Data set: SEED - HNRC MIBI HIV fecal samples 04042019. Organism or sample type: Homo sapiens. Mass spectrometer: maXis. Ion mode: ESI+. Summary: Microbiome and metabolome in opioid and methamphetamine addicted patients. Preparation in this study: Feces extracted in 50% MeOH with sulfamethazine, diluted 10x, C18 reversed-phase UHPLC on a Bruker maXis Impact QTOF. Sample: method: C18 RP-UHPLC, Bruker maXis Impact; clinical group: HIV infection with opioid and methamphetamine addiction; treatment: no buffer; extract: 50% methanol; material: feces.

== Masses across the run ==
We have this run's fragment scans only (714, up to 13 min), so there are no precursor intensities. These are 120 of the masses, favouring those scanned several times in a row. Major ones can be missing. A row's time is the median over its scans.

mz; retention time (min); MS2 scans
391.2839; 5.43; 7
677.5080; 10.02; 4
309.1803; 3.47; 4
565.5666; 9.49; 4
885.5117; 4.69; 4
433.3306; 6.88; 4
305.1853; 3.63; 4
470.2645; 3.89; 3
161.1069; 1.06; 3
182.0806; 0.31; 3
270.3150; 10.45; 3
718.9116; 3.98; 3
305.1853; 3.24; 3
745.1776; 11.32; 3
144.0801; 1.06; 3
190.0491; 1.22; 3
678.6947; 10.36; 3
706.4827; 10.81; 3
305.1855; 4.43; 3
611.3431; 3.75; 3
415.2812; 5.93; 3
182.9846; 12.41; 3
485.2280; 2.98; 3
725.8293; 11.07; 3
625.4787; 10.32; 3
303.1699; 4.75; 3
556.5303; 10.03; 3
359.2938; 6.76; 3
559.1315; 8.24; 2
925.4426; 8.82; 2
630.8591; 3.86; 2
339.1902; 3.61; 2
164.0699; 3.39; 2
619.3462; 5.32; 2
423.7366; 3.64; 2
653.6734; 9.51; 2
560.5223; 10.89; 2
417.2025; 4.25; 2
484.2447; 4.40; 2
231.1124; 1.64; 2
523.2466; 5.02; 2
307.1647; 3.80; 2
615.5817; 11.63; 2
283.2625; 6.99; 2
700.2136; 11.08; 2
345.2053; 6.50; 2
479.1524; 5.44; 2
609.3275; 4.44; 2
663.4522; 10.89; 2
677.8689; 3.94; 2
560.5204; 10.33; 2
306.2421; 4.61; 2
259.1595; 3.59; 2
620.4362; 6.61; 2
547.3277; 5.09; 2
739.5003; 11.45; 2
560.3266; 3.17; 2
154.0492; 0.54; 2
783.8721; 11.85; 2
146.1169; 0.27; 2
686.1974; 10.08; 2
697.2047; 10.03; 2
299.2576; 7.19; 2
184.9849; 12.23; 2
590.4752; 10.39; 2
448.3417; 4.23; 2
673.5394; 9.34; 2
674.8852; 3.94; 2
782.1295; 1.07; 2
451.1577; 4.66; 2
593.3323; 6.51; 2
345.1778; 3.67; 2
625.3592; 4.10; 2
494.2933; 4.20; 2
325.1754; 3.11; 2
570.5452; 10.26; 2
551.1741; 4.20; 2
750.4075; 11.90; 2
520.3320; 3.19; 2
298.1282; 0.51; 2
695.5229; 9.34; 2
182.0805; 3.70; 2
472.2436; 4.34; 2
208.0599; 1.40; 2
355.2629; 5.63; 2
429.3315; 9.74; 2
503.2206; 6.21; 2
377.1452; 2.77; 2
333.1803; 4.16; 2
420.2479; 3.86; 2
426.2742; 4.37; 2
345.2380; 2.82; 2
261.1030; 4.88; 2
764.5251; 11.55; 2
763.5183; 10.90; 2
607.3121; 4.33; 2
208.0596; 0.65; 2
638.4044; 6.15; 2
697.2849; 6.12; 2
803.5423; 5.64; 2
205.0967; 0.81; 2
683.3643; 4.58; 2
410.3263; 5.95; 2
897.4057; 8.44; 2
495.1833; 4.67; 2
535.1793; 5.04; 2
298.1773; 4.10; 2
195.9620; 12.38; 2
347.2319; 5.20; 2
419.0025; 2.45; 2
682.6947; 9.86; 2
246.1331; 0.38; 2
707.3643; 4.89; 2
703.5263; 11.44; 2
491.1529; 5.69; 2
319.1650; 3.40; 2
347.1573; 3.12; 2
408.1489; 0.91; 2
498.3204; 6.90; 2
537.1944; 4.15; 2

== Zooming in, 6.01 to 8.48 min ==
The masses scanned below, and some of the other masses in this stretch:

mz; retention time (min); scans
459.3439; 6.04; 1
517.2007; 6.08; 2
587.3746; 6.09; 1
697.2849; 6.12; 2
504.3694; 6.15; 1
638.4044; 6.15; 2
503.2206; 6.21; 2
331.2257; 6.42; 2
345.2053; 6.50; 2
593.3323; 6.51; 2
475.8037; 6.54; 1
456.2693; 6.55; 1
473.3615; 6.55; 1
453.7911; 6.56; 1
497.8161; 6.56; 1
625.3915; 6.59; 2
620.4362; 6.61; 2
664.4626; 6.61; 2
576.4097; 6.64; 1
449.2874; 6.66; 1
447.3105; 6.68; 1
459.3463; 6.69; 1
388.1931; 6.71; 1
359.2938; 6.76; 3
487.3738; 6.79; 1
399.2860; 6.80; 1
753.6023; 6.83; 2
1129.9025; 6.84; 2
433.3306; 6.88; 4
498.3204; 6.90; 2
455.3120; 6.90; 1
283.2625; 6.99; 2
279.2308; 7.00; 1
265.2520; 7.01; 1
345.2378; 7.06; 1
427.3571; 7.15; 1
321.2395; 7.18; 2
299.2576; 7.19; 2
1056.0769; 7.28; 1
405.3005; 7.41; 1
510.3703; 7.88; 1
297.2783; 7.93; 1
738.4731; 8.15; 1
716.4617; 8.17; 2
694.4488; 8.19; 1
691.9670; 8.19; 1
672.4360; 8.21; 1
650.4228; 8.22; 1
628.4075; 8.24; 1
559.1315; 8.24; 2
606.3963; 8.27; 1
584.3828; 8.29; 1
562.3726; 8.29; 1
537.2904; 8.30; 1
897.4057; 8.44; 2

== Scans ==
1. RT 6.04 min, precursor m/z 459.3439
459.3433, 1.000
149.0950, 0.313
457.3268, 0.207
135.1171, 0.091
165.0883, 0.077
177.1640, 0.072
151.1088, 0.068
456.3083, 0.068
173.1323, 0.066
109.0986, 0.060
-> Ion formula probably C29H47O4+. A better scan would help confirm this.

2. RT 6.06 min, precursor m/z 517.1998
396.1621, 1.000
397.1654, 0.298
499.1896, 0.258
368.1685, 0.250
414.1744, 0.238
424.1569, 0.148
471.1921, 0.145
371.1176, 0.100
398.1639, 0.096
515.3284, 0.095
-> Losses from the precursor: H2O to 499.1896, CH2O2 to 471.1921. Formula: undetermined. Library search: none.

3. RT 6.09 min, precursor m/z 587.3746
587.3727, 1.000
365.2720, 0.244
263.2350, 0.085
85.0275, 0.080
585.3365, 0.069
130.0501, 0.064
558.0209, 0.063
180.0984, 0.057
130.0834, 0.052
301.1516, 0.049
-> Low-mass fragments fit 130.0501 C5H8NO3+, 85.0275 C4H5O2+. Formula: undetermined. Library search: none.

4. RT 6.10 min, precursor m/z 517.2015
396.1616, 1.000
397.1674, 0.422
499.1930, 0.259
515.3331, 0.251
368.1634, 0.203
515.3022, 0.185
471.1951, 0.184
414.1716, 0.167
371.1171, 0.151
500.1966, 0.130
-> Losses from the precursor: CH2O2 to 471.1951. Formula candidates: C19H35N4NaO9P+ 0.11. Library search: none.

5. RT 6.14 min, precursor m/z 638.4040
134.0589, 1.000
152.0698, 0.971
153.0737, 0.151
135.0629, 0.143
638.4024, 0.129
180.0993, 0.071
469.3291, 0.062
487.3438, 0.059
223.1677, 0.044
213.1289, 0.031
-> C38H56NO7+; most likely C38H55NO7 as [M+H]+. No structure assigned. Class: Prenol lipids.
Peak assignments: 638.4024 C38H56NO7+ (precursor); 469.3291 C30H45O4+; 223.1677 C14H23O2+; 152.0698 C8H10NO2+; 134.0589 C8H8NO+
Possible structures for C38H55NO7 [M+H]+ (probability): 0.44 CNc1ccccc1C(=O)OC1CC2(C)C(O)CC3(C)C(C(=O)CC4C5(C)CCC(O)C(C)(CO)C5CCC43C)C2CC1(C)C=O; 0.18 CNc1ccccc1C(=O)OC1CC2(C)C(O)CC3(C)C4(C)CCC5C(C)(CO)C(O)CCC5(C)C4CC4OC43C2CC1(C)C=O; 0.38 not listed

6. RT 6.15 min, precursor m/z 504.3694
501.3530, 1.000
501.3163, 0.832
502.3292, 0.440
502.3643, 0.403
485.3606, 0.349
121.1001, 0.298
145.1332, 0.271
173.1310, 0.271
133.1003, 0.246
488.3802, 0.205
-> Low-mass fragments fit 173.1310 C13H17+, 145.1332 C7H17N2O+, 133.1003 C10H13+, 121.1001 C9H13+. Formula: undetermined. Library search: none.

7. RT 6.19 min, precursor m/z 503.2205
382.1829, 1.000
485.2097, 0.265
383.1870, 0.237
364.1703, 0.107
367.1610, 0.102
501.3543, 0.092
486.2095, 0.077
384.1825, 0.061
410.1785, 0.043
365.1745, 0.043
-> Losses from the precursor: H2O to 485.2097. Formula candidates: C26H35N2O6S+ 0.29. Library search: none.

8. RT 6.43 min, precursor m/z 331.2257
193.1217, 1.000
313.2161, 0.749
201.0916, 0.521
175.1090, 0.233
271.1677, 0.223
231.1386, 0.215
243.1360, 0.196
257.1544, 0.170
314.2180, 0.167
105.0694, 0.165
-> Tentatively 11-Hydroxy-THC, CCCCCc1cc(O)c2c(c1)OC(C)(C)C1CCC(CO)=CC21 or a related isomer (C21H30O3, [M+H]+).
Peak assignments: 313.2161 C21H29O2+ (loss of H2O); 271.1677 C18H23O2+ (loss of C3H8O); 243.1360 C16H19O2+ (loss of C5H12O); 193.1217 C12H17O2+; 105.0694 C8H9+
Possible structures for C21H30O3 [M+H]+ (probability): 0.37 11-Hydroxy-THC, CCCCCc1cc(O)c2c(c1)OC(C)(C)C1CCC(CO)=CC21; 0.18 7-Hydroxycannabidiol, C=C(C)C1CCC(CO)=CC1c1c(O)cc(CCCCC)cc1O; 0.11 8-Hydroxy-delta-9-THC, CCCCCc1cc(O)c2c(c1)OC(C)(C)C1CC(O)C(C)=CC21; 0.09 6beta-hydroxycannabidiol, C=C(C)C1CC(O)C(C)=CC1c1c(O)cc(CCCCC)cc1O; 0.04 CCCCCc1cc(O)c2c(c1)OC(C)(C)C1CC=C(C)C(O)C21; 0.21 not listed

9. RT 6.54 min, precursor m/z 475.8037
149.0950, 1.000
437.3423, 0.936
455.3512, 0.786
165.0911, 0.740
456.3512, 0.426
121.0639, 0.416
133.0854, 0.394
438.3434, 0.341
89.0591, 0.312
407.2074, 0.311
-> Low-mass fragments fit 165.0911 C10H13O2+, 133.0854 C6H13O3+, 89.0591 C4H9O2+. Formula: undetermined. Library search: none.

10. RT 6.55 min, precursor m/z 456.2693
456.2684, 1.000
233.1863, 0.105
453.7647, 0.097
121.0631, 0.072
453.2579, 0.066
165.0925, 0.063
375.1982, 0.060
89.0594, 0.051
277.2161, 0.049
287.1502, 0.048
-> Low-mass fragments fit 89.0594 C4H9O2+. Formula: undetermined. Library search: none.

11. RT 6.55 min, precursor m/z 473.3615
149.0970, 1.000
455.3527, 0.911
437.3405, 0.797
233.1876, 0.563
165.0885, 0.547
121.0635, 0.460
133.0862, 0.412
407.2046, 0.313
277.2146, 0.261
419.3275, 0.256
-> Composition C30H49O4+; not identified further.

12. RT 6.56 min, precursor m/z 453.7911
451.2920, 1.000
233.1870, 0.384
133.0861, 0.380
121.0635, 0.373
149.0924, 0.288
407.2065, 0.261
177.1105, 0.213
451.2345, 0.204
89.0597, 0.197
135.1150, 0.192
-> Low-mass fragments fit 133.0861 C6H13O3+, 89.0597 C4H9O2+. Formula: undetermined. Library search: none.

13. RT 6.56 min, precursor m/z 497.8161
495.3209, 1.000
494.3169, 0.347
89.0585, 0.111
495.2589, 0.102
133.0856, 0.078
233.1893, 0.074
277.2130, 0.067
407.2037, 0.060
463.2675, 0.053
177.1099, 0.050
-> Low-mass fragments fit 133.0856 C6H13O3+, 89.0585 C4H9O2+. Formula: undetermined. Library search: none.

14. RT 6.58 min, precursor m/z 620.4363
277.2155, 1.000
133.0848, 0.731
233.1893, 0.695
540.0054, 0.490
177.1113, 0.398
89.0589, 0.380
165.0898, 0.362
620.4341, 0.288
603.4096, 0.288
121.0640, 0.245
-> Tentatively CCCCCCCCc1ccc(OCCOCCOCCOCCOCCOCCOCCOCCOCCO)cc1 or a related isomer (C32H58O10, [M+NH4]+). Class: Benzene and substituted derivatives.
Peak assignments: 620.4341 C32H62NO10+ (precursor); 603.4096 C32H59O10+ (loss of NH3); 277.2155 C18H29O2+; 233.1893 C16H25O+; 177.1113 C8H17O4+; 165.0898 C10H13O2+; 133.0848 C6H13O3+; 121.0640 C8H9O+; 89.0589 C4H9O2+

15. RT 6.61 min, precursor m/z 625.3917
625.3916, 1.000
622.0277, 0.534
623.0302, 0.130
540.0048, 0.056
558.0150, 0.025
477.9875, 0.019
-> Elutes with scan 14, and the two masses fit one molecule, C32H58O10, as [M+NH4]+ there and [M+Na]+ here. So this ion is probably C32H58NaO10+.

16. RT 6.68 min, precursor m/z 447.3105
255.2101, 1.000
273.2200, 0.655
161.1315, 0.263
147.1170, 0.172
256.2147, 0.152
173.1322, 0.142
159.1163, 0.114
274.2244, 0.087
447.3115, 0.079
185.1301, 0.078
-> C27H43O5+; most likely C27H42O5 as [M+H]+. No structure assigned.
Peak assignments: 447.3115 C27H43O5+ (precursor); 273.2200 C19H29O+; 255.2101 C19H27+; 173.1322 C13H17+; 161.1315 C12H17+; 159.1163 C12H15+; 147.1170 C11H15+

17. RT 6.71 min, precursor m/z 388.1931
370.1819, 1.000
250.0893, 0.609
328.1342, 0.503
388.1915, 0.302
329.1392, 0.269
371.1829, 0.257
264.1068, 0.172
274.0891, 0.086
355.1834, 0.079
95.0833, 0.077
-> Losses from the precursor: H2O to 370.1819. Formula candidates: C16H31NNaO8+ 0.84. Top candidate: [M+Na]+ of C16H31NO8. If C16H31NNaO8+: fragment formulas: 370.1819 C16H29NNaO7+, 328.1342 C13H23NNaO7+, 274.0891 C9H17NNaO7+, 264.1068 C10H18NO7+, 250.0893 C7H17NNaO7+. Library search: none.

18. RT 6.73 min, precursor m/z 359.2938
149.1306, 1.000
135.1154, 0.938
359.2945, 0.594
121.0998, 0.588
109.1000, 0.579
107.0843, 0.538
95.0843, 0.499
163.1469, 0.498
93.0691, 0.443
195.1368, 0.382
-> Tentatively Lithocholic acid, CC(CCC(=O)O)C1CCC2C3CCC4CC(O)CCC4(C)C3CCC12C (C24H40O3, [M+H-H2O]+). Class: Steroids and steroid derivatives.
Peak assignments: 359.2945 C24H39O2+ (precursor); 195.1368 C12H19O2+; 163.1469 C12H19+; 135.1154 C10H15+; 121.0998 C9H13+; 109.1000 C8H13+; 107.0843 C8H11+; 95.0843 C7H11+; 93.0691 C7H9+
Possible structures for C24H40O3 [M+H-H2O]+ (probability): 0.59 Lithocholic acid, CC(CCC(=O)O)C1CCC2C3CCC4CC(O)CCC4(C)C3CCC12C; 0.04 CC(CCC(=O)O)C1CCC2C3CCC4CCCC(O)C4(C)C3CCC12C; 0.03 7alpha-Hydroxy-5beta-cholan-24-oic Acid, CC(CCC(=O)O)C1CCC2C3C(O)CC4CCCCC4(C)C3CCC12C; 0.34 not listed

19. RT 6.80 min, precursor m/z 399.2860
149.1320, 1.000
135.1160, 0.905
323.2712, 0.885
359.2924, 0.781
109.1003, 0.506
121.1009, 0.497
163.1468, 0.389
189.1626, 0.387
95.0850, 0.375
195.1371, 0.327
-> Appears at about the same time as scan 18, and the two masses fit one molecule, C24H40O3, as [M+H-H2O]+ there and [M+Na]+ here. Lithocholic acid, C24H40O3, [M+Na]+, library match (level 2). SMILES CC(CCC(=O)O)C1CCC2C3CCC4CC(O)CCC4(C)C3CCC12C. Class: Lipids and lipid-like molecules / Steroids and steroid derivatives.
Peak assignments: 359.2924 C24H39O2+ (loss of HNaO); 323.2712 C24H35+; 195.1371 C12H19O2+; 189.1626 C14H21+; 163.1468 C12H19+; 149.1320 C11H17+; 135.1160 C10H15+; 121.1009 C9H13+; 109.1003 C8H13+; 95.0850 C7H11+

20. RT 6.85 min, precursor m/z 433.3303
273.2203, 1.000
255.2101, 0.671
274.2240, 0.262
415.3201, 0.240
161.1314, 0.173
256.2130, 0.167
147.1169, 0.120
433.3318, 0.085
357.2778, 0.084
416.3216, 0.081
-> Composition C27H45O4+; not identified further.
Peak assignments: 433.3318 C27H45O4+ (precursor); 415.3201 C27H43O3+ (loss of H2O); 357.2778 C24H37O2+ (loss of C3H8O2); 273.2203 C19H29O+; 255.2101 C19H27+; 161.1314 C12H17+; 147.1169 C11H15+

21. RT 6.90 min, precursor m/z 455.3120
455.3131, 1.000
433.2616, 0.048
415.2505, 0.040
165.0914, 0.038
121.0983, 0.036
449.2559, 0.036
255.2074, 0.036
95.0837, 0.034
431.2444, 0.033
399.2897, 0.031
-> Composition C27H44NaO4+; not identified further. This ion alone may not settle the call.

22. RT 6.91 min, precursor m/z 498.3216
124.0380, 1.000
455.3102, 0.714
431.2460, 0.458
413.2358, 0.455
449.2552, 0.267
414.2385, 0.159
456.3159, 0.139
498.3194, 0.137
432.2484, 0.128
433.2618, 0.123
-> Composition C30H44NO5+; not identified further. A better scan would help confirm this.

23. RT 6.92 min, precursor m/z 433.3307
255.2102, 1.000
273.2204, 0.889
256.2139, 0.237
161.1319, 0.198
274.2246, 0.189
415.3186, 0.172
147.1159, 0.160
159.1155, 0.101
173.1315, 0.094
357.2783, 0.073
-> Tentatively Barbourgenin, CC1C2C(CC3C4CCC5CC(O)CCC5(C)C4CCC32C)OC12CCC(CO)CO2 or a related isomer (C27H44O4, [M+H]+).
Peak assignments: 415.3186 C27H43O3+ (loss of H2O); 357.2783 C24H37O2+ (loss of C3H8O2); 273.2204 C19H29O+; 255.2102 C19H27+; 173.1315 C13H17+; 161.1319 C12H17+; 159.1155 C12H15+; 147.1159 C11H15+

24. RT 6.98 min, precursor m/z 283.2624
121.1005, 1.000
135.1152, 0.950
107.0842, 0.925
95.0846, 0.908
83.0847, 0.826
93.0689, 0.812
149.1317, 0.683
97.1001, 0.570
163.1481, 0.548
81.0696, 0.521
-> C18H35O2+; most likely C18H34O2 as [M+H]+. No structure assigned. Class: Fatty Acyls.
Peak assignments: 149.1317 C11H17+; 121.1005 C9H13+; 107.0842 C8H11+; 97.1001 C7H13+; 95.0846 C7H11+; 93.0689 C7H9+; 83.0847 C6H11+; 81.0696 C6H9+

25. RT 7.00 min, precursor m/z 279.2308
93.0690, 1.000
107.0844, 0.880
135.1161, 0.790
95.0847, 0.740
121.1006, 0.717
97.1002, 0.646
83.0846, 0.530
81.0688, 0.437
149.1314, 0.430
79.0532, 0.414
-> Composition C18H31O2+; not identified further. Class: Fatty Acyls.
Peak assignments: 149.1314 C11H17+; 135.1161 C10H15+; 121.1006 C9H13+; 107.0844 C8H11+; 97.1002 C7H13+; 95.0847 C7H11+; 93.0690 C7H9+; 83.0846 C6H11+; 81.0688 C6H9+; 79.0532 C6H7+

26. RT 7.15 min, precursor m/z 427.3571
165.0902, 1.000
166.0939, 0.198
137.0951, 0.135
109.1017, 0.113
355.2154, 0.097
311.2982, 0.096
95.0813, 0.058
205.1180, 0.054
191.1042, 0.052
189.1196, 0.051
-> C29H47O2+; most likely C29H46O2 as [M+H]+. No structure assigned. A better scan would help confirm this.
Peak assignments: 165.0902 C10H13O2+; 137.0951 C9H13O+

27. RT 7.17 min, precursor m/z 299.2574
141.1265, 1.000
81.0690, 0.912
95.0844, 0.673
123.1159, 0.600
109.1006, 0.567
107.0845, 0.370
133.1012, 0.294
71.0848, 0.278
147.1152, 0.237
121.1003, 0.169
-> Tentatively 10-Oxooctadecanoic acid, CCCCCCCCC(=O)CCCCCCCCC(=O)O (C18H34O3, [M+H]+). Class: Fatty Acyls.
Peak assignments: 147.1152 C11H15+; 141.1265 C9H17O+; 133.1012 C10H13+; 123.1159 C9H15+; 121.1003 C9H13+; 109.1006 C8H13+; 107.0845 C8H11+; 95.0844 C7H11+; 81.0690 C6H9+; 71.0848 C5H11+
Possible structures for C18H34O3 [M+H]+ (probability): 0.65 10-Oxooctadecanoic acid, CCCCCCCCC(=O)CCCCCCCCC(=O)O; 0.35 not listed

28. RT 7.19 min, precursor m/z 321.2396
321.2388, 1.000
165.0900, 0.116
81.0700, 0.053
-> Comes out with scan 27, and together they fit one molecule, C18H34O3, as [M+H]+ there and [M+Na]+ here. So this ion is probably C18H34NaO3+.

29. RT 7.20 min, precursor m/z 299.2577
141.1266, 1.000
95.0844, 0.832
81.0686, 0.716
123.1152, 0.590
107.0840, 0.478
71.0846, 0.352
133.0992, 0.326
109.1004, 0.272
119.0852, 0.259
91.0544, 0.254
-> C18H35O3+; most likely C18H34O3 as [M+H]+. No structure assigned. A better scan would help confirm this.
Peak assignments: 141.1266 C9H17O+; 119.0852 C9H11+; 109.1004 C8H13+; 95.0844 C7H11+; 91.0544 C7H7+; 81.0686 C6H9+; 71.0846 C5H11+
Possible structures for C18H34O3 [M+H]+ (probability): 0.28 FA 18:1+1O, CCCCCCCCC1OC1CCCCCCCC(=O)O; 0.04 10-Oxooctadecanoic acid, CCCCCCCCC(=O)CCCCCCCCC(=O)O; 0.03 12-Oxooctadecanoic acid, CCCCCCC(=O)CCCCCCCCCCC(=O)O; 0.65 not listed

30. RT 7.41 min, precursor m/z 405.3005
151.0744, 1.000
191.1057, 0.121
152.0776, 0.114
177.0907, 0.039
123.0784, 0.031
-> Likely 11'-Carboxy-gamma-chromanol, Cc1c(O)cc2c(c1C)OC(C)(CCCC(C)CCCC(C)CCC(=O)O)CC2 or a close isomer (C25H40O4, [M+H]+). Class: Prenol lipids.
Peak assignments: 191.1057 C12H15O2+; 151.0744 C9H11O2+

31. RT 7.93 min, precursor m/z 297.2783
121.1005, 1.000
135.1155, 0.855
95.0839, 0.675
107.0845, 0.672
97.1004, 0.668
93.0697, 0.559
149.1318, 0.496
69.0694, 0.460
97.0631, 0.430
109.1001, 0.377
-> C19H37O2+; most likely C19H36O2 as [M+H]+. No structure assigned. Class: Fatty Acyls.
Peak assignments: 149.1318 C11H17+; 135.1155 C10H15+; 121.1005 C9H13+; 109.1001 C8H13+; 107.0845 C8H11+; 97.1004 C7H13+; 93.0697 C7H9+; 69.0694 C5H9+

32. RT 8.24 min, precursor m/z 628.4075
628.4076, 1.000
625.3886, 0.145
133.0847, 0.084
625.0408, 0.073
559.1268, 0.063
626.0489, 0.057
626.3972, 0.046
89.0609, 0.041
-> Ion formula probably C30H62NO10S+.

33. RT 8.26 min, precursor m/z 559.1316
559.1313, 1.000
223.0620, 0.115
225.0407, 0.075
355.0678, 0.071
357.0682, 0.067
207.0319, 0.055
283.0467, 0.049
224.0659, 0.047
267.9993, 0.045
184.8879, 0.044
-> Likely siloxane background ion. A better scan would help confirm this.

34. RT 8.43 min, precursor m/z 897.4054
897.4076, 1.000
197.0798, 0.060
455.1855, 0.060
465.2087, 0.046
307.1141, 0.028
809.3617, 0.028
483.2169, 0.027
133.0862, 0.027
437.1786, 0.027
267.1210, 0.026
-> C42H66NaO19+; most likely C42H66O19 as [M+Na]+. No structure assigned. Class: Organooxygen compounds.
Peak assignments: 897.4076 C42H66NaO19+ (precursor); 437.1786 C22H29O9+; 307.1141 C14H20NaO6+; 267.1210 C14H19O5+; 197.0798 C10H13O4+; 133.0862 C6H13O3+
Possible structures for C42H66O19 [M+Na]+ (probability): 0.09 CC(=O)OC1C(OC(=O)C(C)C)C(COC(=O)C(C)C)OC1(COC(=O)C(C)C)OC1OC(COC(=O)C(C)C)C(OC(=O)C(C)C)C(OC(=O)C(C)C)C1OC(=O)C(C)C; 0.09 CC(=O)OCC1OC(OC2OC(COC(=O)C(C)C)C(OC(=O)C(C)C)C(OC(=O)C(C)C)C2OC(=O)C(C)C)C(OC(=O)C(C)C)C(OC(=O)C(C)C)C1OC(=O)C(C)C; 0.08 CC(=O)OC1C(COC(=O)C(C)C)OC(OC2OC(COC(=O)C(C)C)C(OC(=O)C(C)C)C(OC(=O)C(C)C)C2OC(=O)C(C)C)C(OC(=O)C(C)C)C1OC(=O)C(C)C; 0.74 not listed

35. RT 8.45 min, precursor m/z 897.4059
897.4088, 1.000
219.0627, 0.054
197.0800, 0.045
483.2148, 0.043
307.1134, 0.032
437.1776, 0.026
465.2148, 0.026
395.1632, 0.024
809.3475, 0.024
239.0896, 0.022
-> C42H66NaO19+; most likely C42H66O19 as [M+Na]+. No structure assigned. Class: Organooxygen compounds.
Peak assignments: 897.4088 C42H66NaO19+ (precursor); 483.2148 C31H31O5+; 395.1632 C27H23O3+; 307.1134 C14H20NaO6+; 239.0896 C12H15O5+; 219.0627 C10H12NaO4+; 197.0800 C10H13O4+
Possible structures for C42H66O19 [M+Na]+ (probability): 0.09 CC(=O)OC1C(OC(=O)C(C)C)C(COC(=O)C(C)C)OC1(COC(=O)C(C)C)OC1OC(COC(=O)C(C)C)C(OC(=O)C(C)C)C(OC(=O)C(C)C)C1OC(=O)C(C)C; 0.09 CC(=O)OCC1OC(OC2OC(COC(=O)C(C)C)C(OC(=O)C(C)C)C(OC(=O)C(C)C)C2OC(=O)C(C)C)C(OC(=O)C(C)C)C(OC(=O)C(C)C)C1OC(=O)C(C)C; 0.08 CC(=O)OC1C(COC(=O)C(C)C)OC(OC2OC(COC(=O)C(C)C)C(OC(=O)C(C)C)C(OC(=O)C(C)C)C2OC(=O)C(C)C)C(OC(=O)C(C)C)C1OC(=O)C(C)C; 0.74 not listed

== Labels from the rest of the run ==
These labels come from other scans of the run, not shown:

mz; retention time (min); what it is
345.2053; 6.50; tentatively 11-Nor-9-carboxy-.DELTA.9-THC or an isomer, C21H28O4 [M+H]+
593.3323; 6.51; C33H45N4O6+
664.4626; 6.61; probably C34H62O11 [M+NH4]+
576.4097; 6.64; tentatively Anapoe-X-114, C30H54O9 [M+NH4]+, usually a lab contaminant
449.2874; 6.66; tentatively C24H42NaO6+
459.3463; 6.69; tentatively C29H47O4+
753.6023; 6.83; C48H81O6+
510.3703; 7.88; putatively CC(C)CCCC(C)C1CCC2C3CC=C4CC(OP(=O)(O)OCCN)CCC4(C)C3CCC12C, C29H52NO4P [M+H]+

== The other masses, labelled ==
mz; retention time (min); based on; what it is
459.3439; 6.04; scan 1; tentatively C29H47O4+
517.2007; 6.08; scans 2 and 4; unassigned
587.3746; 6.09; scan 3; unassigned
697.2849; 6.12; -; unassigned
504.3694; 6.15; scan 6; unassigned
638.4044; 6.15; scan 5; probably C38H55NO7 [M+H]+
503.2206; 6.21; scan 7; unassigned
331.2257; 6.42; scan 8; tentatively 11-Hydroxy-THC or an isomer, C21H30O3 [M+H]+
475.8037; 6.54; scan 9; unassigned
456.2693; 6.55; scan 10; unassigned
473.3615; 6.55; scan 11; probably C30H49O4+
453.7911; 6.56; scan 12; unassigned
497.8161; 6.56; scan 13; unassigned
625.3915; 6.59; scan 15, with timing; probably [M+Na]+ of the molecule that gives 620.4362 (C32H58O10), usually a lab contaminant
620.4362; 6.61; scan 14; tentatively CCCCCCCCc1ccc(OCCOCCOCCOCCOCCOCCOCCOCCOCCO)cc1 or an isomer, C32H58O10 [M+NH4]+, usually a lab contaminant
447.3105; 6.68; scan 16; probably C27H42O5 [M+H]+
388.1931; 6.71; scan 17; unassigned
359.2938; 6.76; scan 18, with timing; probably [M+H-H2O]+ of the molecule that gives 399.2860 (putatively Lithocholic acid)
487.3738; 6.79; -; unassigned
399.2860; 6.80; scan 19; putatively Lithocholic acid, C24H40O3 [M+Na]+
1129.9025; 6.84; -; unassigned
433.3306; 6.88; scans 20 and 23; tentatively Barbourgenin or an isomer, C27H44O4 [M+H]+
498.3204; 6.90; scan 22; probably C30H44NO5+
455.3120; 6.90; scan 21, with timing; probably [M+Na]+ of the molecule that gives 433.3306 (tentatively Barbourgenin or an isomer)
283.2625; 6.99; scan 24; probably C18H34O2 [M+H]+
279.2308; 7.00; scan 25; C18H31O2+
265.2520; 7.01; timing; probably [M+H-H2O]+ of the molecule that gives 283.2625 (C18H34O2)
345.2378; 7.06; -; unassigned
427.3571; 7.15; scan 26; probably C29H46O2 [M+H]+
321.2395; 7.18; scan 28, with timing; probably [M+Na]+ of the molecule that gives 299.2576 (tentatively 10-Oxooctadecanoic acid)
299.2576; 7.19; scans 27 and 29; tentatively 10-Oxooctadecanoic acid, C18H34O3 [M+H]+
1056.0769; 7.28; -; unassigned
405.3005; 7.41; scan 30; likely 11'-Carboxy-gamma-chromanol or an isomer, C25H40O4 [M+H]+
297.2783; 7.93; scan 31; probably C19H36O2 [M+H]+
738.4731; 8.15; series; likely a PEG-type polymer or detergent, in a series 44.026 Da apart in neutral mass
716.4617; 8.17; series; likely a PEG-type polymer or detergent, in a series 44.026 Da apart in neutral mass
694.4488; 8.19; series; likely a PEG-type polymer or detergent, in a series 44.026 Da apart in neutral mass
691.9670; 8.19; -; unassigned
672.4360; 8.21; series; likely a PEG-type polymer or detergent, in a series 44.026 Da apart in neutral mass
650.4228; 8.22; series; likely a PEG-type polymer or detergent, in a series 44.026 Da apart in neutral mass
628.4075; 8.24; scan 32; tentatively C30H62NO10S+, in a PEG-type series, so probably a contaminant
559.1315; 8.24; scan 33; probably a siloxane background ion
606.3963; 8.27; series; likely a PEG-type polymer or detergent, in a series 44.026 Da apart in neutral mass
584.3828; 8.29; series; likely a PEG-type polymer or detergent, in a series 44.026 Da apart in neutral mass
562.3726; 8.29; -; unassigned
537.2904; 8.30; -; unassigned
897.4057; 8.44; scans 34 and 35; probably C42H66O19 [M+Na]+

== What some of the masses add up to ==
- At 6.61 min, 2 masses probably come from one molecule, tentatively CCCCCCCCc1ccc(OCCOCCOCCOCCOCCOCCOCCOCCOCCO)cc1 or an isomer (C32H58O10), usually a lab contaminant: 620.4362 [M+NH4]+ and 625.3915 [M+Na]+.
- At 6.80 min, 2 masses probably come from one molecule, putatively Lithocholic acid (C24H40O3): 399.2860 [M+Na]+ and 359.2938 [M+H-H2O]+.
- At 6.88 min, 2 masses probably come from one molecule, tentatively Barbourgenin or an isomer (C27H44O4): 433.3306 [M+H]+ and 455.3120 [M+Na]+.
- At 6.99 min, 2 masses probably come from one molecule, C18H34O2: 283.2625 [M+H]+ and 265.2520 [M+H-H2O]+.
- At 7.19 min, 2 masses probably come from one molecule, tentatively 10-Oxooctadecanoic acid (C18H34O3): 299.2576 [M+H]+ and 321.2395 [M+Na]+.